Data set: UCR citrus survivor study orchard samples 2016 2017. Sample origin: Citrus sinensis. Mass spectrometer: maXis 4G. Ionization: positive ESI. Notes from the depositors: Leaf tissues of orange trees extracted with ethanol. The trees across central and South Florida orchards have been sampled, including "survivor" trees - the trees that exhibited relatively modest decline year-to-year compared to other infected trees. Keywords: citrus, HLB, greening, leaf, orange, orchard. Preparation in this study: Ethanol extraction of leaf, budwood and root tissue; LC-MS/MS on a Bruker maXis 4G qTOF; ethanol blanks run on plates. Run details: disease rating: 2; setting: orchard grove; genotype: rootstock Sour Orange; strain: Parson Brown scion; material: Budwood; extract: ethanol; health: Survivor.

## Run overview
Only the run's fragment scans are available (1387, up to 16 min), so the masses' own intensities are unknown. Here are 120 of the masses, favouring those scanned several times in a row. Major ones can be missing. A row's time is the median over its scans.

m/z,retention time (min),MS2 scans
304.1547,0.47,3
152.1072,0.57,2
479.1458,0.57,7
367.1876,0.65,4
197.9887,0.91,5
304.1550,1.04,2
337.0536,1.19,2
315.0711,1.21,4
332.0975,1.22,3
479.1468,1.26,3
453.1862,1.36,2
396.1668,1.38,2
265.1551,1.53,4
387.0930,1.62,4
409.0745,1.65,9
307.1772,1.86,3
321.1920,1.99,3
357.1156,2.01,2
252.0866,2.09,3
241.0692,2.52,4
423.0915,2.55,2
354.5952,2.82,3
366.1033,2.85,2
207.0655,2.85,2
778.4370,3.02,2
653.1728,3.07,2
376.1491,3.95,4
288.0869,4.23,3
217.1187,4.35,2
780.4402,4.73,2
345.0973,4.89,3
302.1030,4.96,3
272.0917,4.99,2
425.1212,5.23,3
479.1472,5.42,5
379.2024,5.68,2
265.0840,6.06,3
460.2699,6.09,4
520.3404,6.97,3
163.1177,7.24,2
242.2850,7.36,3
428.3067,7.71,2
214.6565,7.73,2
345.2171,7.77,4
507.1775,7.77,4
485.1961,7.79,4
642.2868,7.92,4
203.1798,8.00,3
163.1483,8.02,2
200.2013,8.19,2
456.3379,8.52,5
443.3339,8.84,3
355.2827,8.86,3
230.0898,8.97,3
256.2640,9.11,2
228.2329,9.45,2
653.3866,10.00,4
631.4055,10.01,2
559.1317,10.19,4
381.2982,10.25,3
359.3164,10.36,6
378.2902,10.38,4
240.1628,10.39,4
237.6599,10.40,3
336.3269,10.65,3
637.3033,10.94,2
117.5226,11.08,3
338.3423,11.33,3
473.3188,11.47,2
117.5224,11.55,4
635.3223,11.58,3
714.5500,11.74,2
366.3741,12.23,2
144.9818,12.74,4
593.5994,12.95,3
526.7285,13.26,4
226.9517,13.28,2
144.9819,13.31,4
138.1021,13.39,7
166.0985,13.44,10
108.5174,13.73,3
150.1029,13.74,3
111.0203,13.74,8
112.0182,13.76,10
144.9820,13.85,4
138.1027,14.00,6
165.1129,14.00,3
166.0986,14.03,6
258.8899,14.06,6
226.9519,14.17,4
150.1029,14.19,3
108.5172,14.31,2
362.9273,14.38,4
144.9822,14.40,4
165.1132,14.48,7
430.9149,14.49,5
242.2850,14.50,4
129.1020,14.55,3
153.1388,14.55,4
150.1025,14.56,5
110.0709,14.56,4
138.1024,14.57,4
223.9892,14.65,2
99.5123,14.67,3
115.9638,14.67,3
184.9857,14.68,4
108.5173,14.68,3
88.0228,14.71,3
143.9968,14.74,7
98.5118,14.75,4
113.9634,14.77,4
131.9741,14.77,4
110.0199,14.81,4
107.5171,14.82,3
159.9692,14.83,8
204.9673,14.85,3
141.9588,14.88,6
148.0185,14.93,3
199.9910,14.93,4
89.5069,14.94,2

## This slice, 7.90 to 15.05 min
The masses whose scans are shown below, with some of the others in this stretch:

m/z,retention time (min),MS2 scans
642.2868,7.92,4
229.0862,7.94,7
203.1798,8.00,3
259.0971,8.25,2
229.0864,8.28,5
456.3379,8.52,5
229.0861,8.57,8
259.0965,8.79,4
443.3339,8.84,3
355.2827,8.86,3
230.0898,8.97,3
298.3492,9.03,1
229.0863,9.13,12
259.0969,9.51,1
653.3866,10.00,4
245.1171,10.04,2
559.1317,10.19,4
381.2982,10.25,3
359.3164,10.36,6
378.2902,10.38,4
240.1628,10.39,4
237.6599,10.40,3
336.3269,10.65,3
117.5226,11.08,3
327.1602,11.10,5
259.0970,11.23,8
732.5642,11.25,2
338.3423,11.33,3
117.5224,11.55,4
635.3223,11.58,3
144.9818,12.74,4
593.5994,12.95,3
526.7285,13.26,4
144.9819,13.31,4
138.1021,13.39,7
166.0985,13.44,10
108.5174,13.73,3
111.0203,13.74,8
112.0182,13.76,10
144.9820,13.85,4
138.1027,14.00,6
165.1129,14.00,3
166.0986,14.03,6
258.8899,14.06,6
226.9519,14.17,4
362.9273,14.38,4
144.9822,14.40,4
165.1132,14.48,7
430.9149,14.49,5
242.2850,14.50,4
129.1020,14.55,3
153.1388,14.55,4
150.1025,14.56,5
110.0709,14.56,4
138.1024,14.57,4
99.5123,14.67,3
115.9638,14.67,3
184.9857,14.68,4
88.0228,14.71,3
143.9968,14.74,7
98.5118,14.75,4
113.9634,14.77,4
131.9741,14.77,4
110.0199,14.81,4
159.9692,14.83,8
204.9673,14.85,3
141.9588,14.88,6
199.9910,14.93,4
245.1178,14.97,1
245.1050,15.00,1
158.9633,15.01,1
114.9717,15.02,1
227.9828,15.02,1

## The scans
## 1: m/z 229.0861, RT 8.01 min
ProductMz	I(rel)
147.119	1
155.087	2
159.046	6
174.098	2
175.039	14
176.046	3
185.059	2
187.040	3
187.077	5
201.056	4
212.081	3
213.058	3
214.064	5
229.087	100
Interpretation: The ion is C14H13O3+.
Peak formulas, by exact mass:
- m/z 229.087 C14H13O3+ precursor
- m/z 201.056 C12H9O3+
- m/z 187.040 C11H7O3+
- m/z 185.059 C12H9O2+
- m/z 175.039 C10H7O3+
- m/z 155.087 C12H11+

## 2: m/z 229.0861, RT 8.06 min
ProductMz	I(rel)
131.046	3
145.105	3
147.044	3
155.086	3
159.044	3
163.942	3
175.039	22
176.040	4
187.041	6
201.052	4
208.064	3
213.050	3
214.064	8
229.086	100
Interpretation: The ion is C14H13O3+. Class: Coumarins and derivatives.
Peak formulas, by exact mass:
- m/z 229.086 C14H13O3+ precursor
- m/z 175.039 C10H7O3+
- m/z 159.044 C10H7O2+
- m/z 155.086 C12H11+
- m/z 147.044 C9H7O2+

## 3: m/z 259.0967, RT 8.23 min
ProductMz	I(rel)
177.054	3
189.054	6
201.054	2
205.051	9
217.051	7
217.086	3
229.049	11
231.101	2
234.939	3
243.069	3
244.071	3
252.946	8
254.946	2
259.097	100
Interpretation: The ion is C15H15O4+.
Peak formulas, by exact mass:
- m/z 259.097 C15H15O4+ precursor
- m/z 231.101 C14H15O3+
- m/z 229.049 C13H9O4+
- m/z 217.086 C13H13O3+
- m/z 205.051 C11H9O4+
- m/z 201.054 C12H9O3+
- m/z 189.054 C11H9O3+
- m/z 177.054 C10H9O3+

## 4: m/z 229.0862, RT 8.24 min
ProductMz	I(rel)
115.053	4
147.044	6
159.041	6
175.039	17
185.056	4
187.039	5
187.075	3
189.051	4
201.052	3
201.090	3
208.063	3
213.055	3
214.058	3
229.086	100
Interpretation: The ion is C14H13O3+.
Peak formulas, by exact mass:
- m/z 229.086 C14H13O3+ precursor
- m/z 213.055 C13H9O3+
- m/z 201.090 C13H13O2+
- m/z 187.075 C12H11O2+
- m/z 187.039 C11H7O3+
- m/z 175.039 C10H7O3+
- m/z 147.044 C9H7O2+
- m/z 115.053 C9H7+
Ranked candidates:
- angenomalin, C=C(C)C1Cc2c(ccc3ccc(=O)oc23)O1 as [M+H]+ (0.13)
- 2-prop-1-en-2-yl-2,3-dihydrofuro[2,3-g]chromen-6-one, C=C(C)C1Cc2cc3oc(=O)ccc3cc2O1 as [M+H]+ (0.06)
- Marmesin, CC(C)(O)C1Cc2cc3ccc(=O)oc3cc2O1 as [M+H-H2O]+ (0.05)
- other (0.76)

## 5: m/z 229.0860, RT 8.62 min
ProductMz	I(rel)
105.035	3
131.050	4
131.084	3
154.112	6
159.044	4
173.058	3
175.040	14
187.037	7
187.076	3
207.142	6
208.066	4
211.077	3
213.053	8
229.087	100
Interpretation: The ion is C14H13O3+.
Peak formulas, by exact mass:
- m/z 229.087 C14H13O3+ precursor
- m/z 213.053 C13H9O3+
- m/z 211.077 C14H11O2+
- m/z 187.076 C12H11O2+
- m/z 187.037 C11H7O3+
- m/z 175.040 C10H7O3+
- m/z 173.058 C11H9O2+
- m/z 159.044 C10H7O2+
- m/z 131.084 C10H11+
- m/z 131.050 C9H7O+
- m/z 105.035 C7H5O+

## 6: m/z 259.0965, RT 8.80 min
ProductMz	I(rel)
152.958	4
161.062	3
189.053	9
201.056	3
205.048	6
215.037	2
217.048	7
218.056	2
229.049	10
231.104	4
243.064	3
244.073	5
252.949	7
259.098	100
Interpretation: The ion is C15H15O4+.
Peak formulas, by exact mass:
- m/z 259.098 C15H15O4+ precursor
- m/z 243.064 C14H11O4+
- m/z 229.049 C13H9O4+
- m/z 217.048 C12H9O4+
- m/z 205.048 C11H9O4+
- m/z 189.053 C11H9O3+
Ranked candidates for C15H14O4 [M+H]+:
- Ptaeroxylin, CC1=CCc2c(cc3oc(C)cc(=O)c3c2O)OC1 (0.10)
- other (0.90)

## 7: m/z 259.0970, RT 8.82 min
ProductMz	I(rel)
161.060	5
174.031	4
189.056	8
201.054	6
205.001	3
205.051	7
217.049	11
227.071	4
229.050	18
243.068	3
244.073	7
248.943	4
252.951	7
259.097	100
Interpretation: The ion is C15H15O4+.
Peak formulas, by exact mass:
- m/z 259.097 C15H15O4+ precursor
- m/z 229.050 C13H9O4+
- m/z 227.071 C14H11O3+
- m/z 217.049 C12H9O4+
- m/z 201.054 C12H9O3+
- m/z 189.056 C11H9O3+
- m/z 161.060 C10H9O2+
Ranked candidates for C15H14O4 [M+H]+:
- 5-Methoxyseselin, COc1cc2c(c3oc(=O)ccc13)C=CC(C)(C)O2 (0.09)
- Alloxanthoxyletin, COc1cc2oc(=O)ccc2c2c1C=CC(C)(C)O2 (0.06)
- Ptaeroxylin, CC1=CCc2c(cc3oc(C)cc(=O)c3c2O)OC1 (0.05)
- other (0.80)

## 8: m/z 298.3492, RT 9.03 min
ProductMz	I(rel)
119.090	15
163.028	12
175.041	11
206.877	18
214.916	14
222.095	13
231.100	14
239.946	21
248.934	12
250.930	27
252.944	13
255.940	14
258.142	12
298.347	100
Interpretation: Ion formula probably C20H44N+. A better scan would help confirm this. Some main peaks are unassigned, so the spectrum may be mixed.

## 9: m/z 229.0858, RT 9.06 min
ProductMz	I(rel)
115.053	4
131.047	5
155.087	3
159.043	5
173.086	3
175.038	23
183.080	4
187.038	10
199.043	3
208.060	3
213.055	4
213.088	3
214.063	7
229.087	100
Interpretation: C14H13O3+; most likely C14H12O3 as [M+H]+. No structure assigned.
Peak formulas, by exact mass:
- m/z 229.087 C14H13O3+ precursor
- m/z 213.055 C13H9O3+
- m/z 187.038 C11H7O3+
- m/z 183.080 C13H11O+
- m/z 175.038 C10H7O3+
- m/z 159.043 C10H7O2+
- m/z 115.053 C9H7+
Ranked candidates for C14H12O3 [M+H]+:
- Seselin, CC1(C)C=Cc2c(ccc3ccc(=O)oc23)O1 (0.18)
- Xanthyletin, CC1(C)C=Cc2cc3ccc(=O)oc3cc2O1 (0.11)
- other (0.71)

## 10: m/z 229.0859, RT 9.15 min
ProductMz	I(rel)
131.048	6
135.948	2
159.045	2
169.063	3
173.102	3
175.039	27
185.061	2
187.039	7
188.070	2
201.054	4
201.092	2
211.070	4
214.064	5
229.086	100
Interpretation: The ion is C14H13O3+.
Peak formulas, by exact mass:
- m/z 229.086 C14H13O3+ precursor
- m/z 201.092 C13H13O2+
- m/z 201.054 C12H9O3+
- m/z 187.039 C11H7O3+
- m/z 185.061 C12H9O2+
- m/z 175.039 C10H7O3+
- m/z 131.048 C9H7O+
Ranked candidates:
- angenomalin, C=C(C)C1Cc2c(ccc3ccc(=O)oc23)O1 as [M+H]+ (0.13)
- 2-prop-1-en-2-yl-2,3-dihydrofuro[2,3-g]chromen-6-one, C=C(C)C1Cc2cc3oc(=O)ccc3cc2O1 as [M+H]+ (0.03)
- Marmesin, CC(C)(O)C1Cc2cc3ccc(=O)oc3cc2O1 as [M+H-H2O]+ (0.03)
- other (0.81)

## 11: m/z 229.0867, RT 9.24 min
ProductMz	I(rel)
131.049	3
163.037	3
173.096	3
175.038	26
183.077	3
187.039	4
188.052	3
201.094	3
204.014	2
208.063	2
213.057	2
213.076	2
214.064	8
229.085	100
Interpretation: The ion is C14H13O3+.
Peak formulas, by exact mass:
- m/z 229.085 C14H13O3+ precursor
- m/z 187.039 C11H7O3+
- m/z 175.038 C10H7O3+
- m/z 173.096 C12H13O+
- m/z 131.049 C9H7O+

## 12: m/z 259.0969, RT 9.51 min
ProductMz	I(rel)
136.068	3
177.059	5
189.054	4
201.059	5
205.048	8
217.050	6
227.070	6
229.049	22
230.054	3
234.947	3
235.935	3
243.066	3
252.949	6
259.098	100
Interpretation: The ion is C15H15O4+. Class: Coumarins and derivatives.
Peak formulas, by exact mass:
- m/z 259.098 C15H15O4+ precursor
- m/z 243.066 C14H11O4+
- m/z 229.049 C13H9O4+
- m/z 227.070 C14H11O3+
- m/z 217.050 C12H9O4+
- m/z 205.048 C11H9O4+
- m/z 189.054 C11H9O3+
Ranked candidates for C15H14O4 [M+H]+:
- 5-Methoxyseselin, COc1cc2c(c3oc(=O)ccc13)C=CC(C)(C)O2 (0.12)
- 4-methoxy-8,8-dimethylpyrano[2,3-f]chromen-2-one, COc1cc(=O)oc2c3c(ccc12)OC(C)(C)C=C3 (0.03)
- other (0.85)

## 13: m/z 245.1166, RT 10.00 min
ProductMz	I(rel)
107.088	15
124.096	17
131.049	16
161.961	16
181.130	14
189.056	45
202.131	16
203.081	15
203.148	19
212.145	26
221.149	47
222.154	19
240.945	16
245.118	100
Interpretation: The ion is C15H17O3+. A better scan would help confirm this. Some main peaks are unassigned, so the spectrum may be mixed.

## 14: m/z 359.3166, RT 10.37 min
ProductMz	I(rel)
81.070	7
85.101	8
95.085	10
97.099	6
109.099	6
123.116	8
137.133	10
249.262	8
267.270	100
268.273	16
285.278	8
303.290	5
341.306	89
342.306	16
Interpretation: The ion is C21H43O4+. Class: Glycerolipids.
Peak formulas, by exact mass:
- m/z 341.306 C21H41O3+
- m/z 303.290 C18H39O3+
- m/z 285.278 C18H37O2+
- m/z 267.270 C18H35O+
- m/z 137.133 C10H17+
- m/z 123.116 C9H15+
- m/z 95.085 C7H11+
- m/z 85.101 C6H13+
- m/z 81.070 C6H9+

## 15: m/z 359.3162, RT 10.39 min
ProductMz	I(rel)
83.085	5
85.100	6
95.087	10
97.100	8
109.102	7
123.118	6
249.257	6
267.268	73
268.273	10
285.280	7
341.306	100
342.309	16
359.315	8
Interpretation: The ion is C21H43O4+.
Peak formulas, by exact mass:
- m/z 359.315 C21H43O4+ precursor
- m/z 341.306 C21H41O3+
- m/z 285.280 C18H37O2+
- m/z 267.268 C18H35O+
- m/z 249.257 C18H33+
- m/z 123.118 C9H15+
- m/z 109.102 C8H13+
- m/z 97.100 C7H13+
- m/z 95.087 C7H11+
- m/z 85.100 C6H13+
- m/z 83.085 C6H11+

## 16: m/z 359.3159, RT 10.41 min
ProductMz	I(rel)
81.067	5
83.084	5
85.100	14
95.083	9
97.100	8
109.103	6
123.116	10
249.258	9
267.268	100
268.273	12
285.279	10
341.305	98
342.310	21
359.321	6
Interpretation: The ion is C21H43O4+.
Peak formulas, by exact mass:
- m/z 341.305 C21H41O3+
- m/z 285.279 C18H37O2+
- m/z 267.268 C18H35O+
- m/z 249.258 C18H33+
- m/z 123.116 C9H15+
- m/z 97.100 C7H13+
- m/z 85.100 C6H13+
- m/z 83.084 C6H11+

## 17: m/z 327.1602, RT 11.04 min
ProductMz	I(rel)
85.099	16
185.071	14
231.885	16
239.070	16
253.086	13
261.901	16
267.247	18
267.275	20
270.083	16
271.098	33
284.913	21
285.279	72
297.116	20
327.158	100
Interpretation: Ion formula probably C20H23O4+. A better scan would help confirm this. Some main peaks are unassigned, so the spectrum may be mixed.

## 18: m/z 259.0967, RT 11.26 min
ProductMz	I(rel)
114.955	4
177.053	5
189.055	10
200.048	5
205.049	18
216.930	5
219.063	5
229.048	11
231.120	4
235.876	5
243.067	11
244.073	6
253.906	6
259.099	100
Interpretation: The ion is C15H15O4+.
Peak formulas, by exact mass:
- m/z 259.099 C15H15O4+ precursor
- m/z 243.067 C14H11O4+
- m/z 229.048 C13H9O4+
- m/z 219.063 C12H11O4+
- m/z 205.049 C11H9O4+
- m/z 189.055 C11H9O3+
- m/z 177.053 C10H9O3+
Ranked candidates for C15H14O4 [M+H]+:
- 5-hydroxy-2,2,8-trimethylpyrano[2,3-f]chromen-10-one, Cc1cc(=O)c2c3c(c(O)cc2o1)C=CC(C)(C)O3 (0.05)
- 5-Methoxyseselin, COc1cc2c(c3oc(=O)ccc13)C=CC(C)(C)O2 (0.05)
- other (0.90)

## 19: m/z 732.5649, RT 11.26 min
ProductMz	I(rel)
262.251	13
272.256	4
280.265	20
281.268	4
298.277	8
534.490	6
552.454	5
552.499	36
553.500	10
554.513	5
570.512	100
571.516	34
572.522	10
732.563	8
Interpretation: C40H78NO10+; most likely C40H77NO10 as [M+H]+. No structure assigned.
Peak formulas, by exact mass:
- m/z 732.563 C40H78NO10+ precursor
- m/z 572.522 C34H70NO5+
- m/z 570.512 C34H68NO5+
- m/z 554.513 C34H68NO4+
- m/z 552.499 C34H66NO4+
- m/z 534.490 C34H64NO3+
- m/z 280.265 C18H34NO+
- m/z 272.256 C16H34NO2+
- m/z 262.251 C18H32N+

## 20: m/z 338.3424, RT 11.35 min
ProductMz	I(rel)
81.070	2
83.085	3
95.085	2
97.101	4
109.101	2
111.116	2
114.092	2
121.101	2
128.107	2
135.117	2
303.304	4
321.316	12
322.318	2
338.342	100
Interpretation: FA 22:1 amide, C22H43NO, [M+H]+ (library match). The chain is known only by its carbons and double bonds.
Peak formulas, by exact mass:
- m/z 338.342 C22H44NO+ precursor
- m/z 321.316 C22H41O+
- m/z 303.304 C22H39+
- m/z 135.117 C10H15+
- m/z 128.107 C7H14NO+
- m/z 121.101 C9H13+
- m/z 114.092 C6H12NO+
- m/z 111.116 C8H15+
- m/z 109.101 C8H13+
- m/z 97.101 C7H13+
- m/z 95.085 C7H11+
- m/z 83.085 C6H11+
- m/z 81.070 C6H9+

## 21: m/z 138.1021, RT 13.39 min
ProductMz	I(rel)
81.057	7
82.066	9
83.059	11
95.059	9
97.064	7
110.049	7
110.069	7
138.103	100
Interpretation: C7H12N3+; most likely C7H11N3 as [M+H]+. No structure assigned.
Peak formulas, by exact mass:
- m/z 138.103 C7H12N3+ precursor
- m/z 83.059 C4H7N2+
- m/z 82.066 C5H8N+
Ranked candidates for C7H11N3 [M+H]+:
- 4-cyclopropyl-1-methylimidazol-2-amine, Cn1cc(C2CC2)nc1N (0.09)
- 2-methyl-4,5,6,7-tetrahydropyrazolo[3,4-b]pyridine, Cn1cc2c(n1)NCCC2 (0.08)
- 3-methyl-5,6,7,8-tetrahydroimidazo[1,5-a]pyrazine, Cc1ncc2n1CCNC2 (0.04)
- other (0.79)

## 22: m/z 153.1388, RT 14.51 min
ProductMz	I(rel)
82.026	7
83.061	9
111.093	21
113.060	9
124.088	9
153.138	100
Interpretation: The ion is C9H17N2+.
Peak formulas, by exact mass:
- m/z 153.138 C9H17N2+ precursor
- m/z 111.093 C6H11N2+
- m/z 83.061 C4H7N2+

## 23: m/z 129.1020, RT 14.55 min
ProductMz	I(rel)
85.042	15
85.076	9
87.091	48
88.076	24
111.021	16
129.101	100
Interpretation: The ion is C6H13N2O+.
Peak formulas, by exact mass:
- m/z 129.101 C6H13N2O+ precursor
- m/z 88.076 C4H10NO+
- m/z 87.091 C4H11N2+
- m/z 85.076 C4H9N2+

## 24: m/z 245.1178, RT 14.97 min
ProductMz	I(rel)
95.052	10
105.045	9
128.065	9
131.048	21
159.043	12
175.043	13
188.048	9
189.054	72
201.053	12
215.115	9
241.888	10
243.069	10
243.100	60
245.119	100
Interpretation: C15H17O3+; most likely C15H16O3 as [M+H]+. No structure assigned.

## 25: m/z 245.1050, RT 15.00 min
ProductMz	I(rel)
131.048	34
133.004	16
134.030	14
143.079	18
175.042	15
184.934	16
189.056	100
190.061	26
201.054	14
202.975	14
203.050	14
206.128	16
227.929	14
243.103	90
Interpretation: Unassigned.

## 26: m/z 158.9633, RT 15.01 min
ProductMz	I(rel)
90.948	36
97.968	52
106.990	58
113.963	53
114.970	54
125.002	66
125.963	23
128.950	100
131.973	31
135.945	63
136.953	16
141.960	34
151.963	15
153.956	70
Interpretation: Reads as salt cluster ion.

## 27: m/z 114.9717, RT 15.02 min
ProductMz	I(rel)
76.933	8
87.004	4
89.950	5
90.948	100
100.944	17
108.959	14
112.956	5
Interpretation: Reads as inorganic or metal-containing ion.

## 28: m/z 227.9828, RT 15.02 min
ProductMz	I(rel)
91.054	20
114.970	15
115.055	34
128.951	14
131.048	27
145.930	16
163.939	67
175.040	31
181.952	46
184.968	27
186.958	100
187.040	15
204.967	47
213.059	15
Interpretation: Reads as inorganic or metal-containing ion. A better scan would help confirm this.

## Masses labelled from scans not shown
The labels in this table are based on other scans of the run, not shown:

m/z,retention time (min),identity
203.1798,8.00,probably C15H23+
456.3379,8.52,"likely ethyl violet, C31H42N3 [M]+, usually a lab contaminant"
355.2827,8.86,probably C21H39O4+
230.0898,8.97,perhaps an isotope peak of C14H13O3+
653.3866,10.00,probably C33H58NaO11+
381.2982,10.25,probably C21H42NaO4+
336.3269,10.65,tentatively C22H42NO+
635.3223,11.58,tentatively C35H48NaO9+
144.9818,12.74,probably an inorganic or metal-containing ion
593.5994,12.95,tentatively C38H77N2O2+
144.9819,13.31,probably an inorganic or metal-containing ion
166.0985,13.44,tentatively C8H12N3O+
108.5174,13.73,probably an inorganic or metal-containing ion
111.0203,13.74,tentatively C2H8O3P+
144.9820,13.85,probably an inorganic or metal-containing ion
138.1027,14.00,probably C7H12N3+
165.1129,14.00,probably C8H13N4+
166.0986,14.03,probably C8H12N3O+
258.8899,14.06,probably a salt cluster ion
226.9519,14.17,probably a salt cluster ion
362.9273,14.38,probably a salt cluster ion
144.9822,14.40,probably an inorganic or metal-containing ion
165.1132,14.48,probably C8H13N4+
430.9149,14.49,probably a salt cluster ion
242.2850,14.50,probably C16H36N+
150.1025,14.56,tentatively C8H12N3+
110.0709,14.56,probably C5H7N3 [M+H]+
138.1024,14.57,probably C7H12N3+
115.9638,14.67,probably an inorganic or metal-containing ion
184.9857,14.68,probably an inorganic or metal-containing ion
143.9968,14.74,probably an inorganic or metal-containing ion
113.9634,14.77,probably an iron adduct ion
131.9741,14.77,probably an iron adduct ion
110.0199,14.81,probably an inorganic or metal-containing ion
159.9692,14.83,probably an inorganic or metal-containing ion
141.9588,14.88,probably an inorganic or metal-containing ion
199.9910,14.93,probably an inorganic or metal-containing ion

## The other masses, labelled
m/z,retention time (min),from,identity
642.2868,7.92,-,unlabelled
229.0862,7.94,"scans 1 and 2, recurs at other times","C14H13O3+ (perhaps background, or a peak's tail)"
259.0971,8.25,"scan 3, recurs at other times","C15H15O4+ (perhaps background, or a peak's tail)"
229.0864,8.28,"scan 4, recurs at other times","C14H13O3+ (perhaps background, or a peak's tail)"
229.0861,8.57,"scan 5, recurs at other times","C14H13O3+ (perhaps background, or a peak's tail)"
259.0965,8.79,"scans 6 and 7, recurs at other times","C15H15O4+ (perhaps background, or a peak's tail)"
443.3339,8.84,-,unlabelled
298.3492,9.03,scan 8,tentatively C20H44N+ (the spectrum may be mixed)
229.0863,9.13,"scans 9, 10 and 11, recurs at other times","probably C14H12O3 [M+H]+ (perhaps background, or a peak's tail)"
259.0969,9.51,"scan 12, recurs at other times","C15H15O4+ (perhaps background, or a peak's tail)"
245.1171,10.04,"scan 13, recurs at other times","probably C15H17O3+ (the spectrum may be mixed) (perhaps background, or a peak's tail)"
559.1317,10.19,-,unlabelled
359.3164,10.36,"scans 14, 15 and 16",C21H43O4+
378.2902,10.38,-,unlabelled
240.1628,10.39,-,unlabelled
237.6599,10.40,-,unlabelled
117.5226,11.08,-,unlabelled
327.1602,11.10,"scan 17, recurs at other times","tentatively C20H23O4+ (the spectrum may be mixed) (perhaps background, or a peak's tail)"
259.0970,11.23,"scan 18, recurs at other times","C15H15O4+ (perhaps background, or a peak's tail)"
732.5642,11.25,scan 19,probably C40H77NO10 [M+H]+
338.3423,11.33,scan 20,"putatively FA 22:1 amide, C22H43NO [M+H]+, usually a lab contaminant"
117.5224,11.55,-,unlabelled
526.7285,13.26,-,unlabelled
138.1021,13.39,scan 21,probably C7H11N3 [M+H]+
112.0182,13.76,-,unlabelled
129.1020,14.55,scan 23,C6H13N2O+
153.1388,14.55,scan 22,C9H17N2+
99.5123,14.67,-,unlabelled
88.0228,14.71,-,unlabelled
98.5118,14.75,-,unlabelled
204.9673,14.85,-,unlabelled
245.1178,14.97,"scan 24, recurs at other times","probably C15H16O3 [M+H]+ (perhaps background, or a peak's tail)"
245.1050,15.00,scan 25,unlabelled
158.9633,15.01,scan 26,probably a salt cluster ion
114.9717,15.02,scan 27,probably an inorganic or metal-containing ion
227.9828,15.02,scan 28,probably an inorganic or metal-containing ion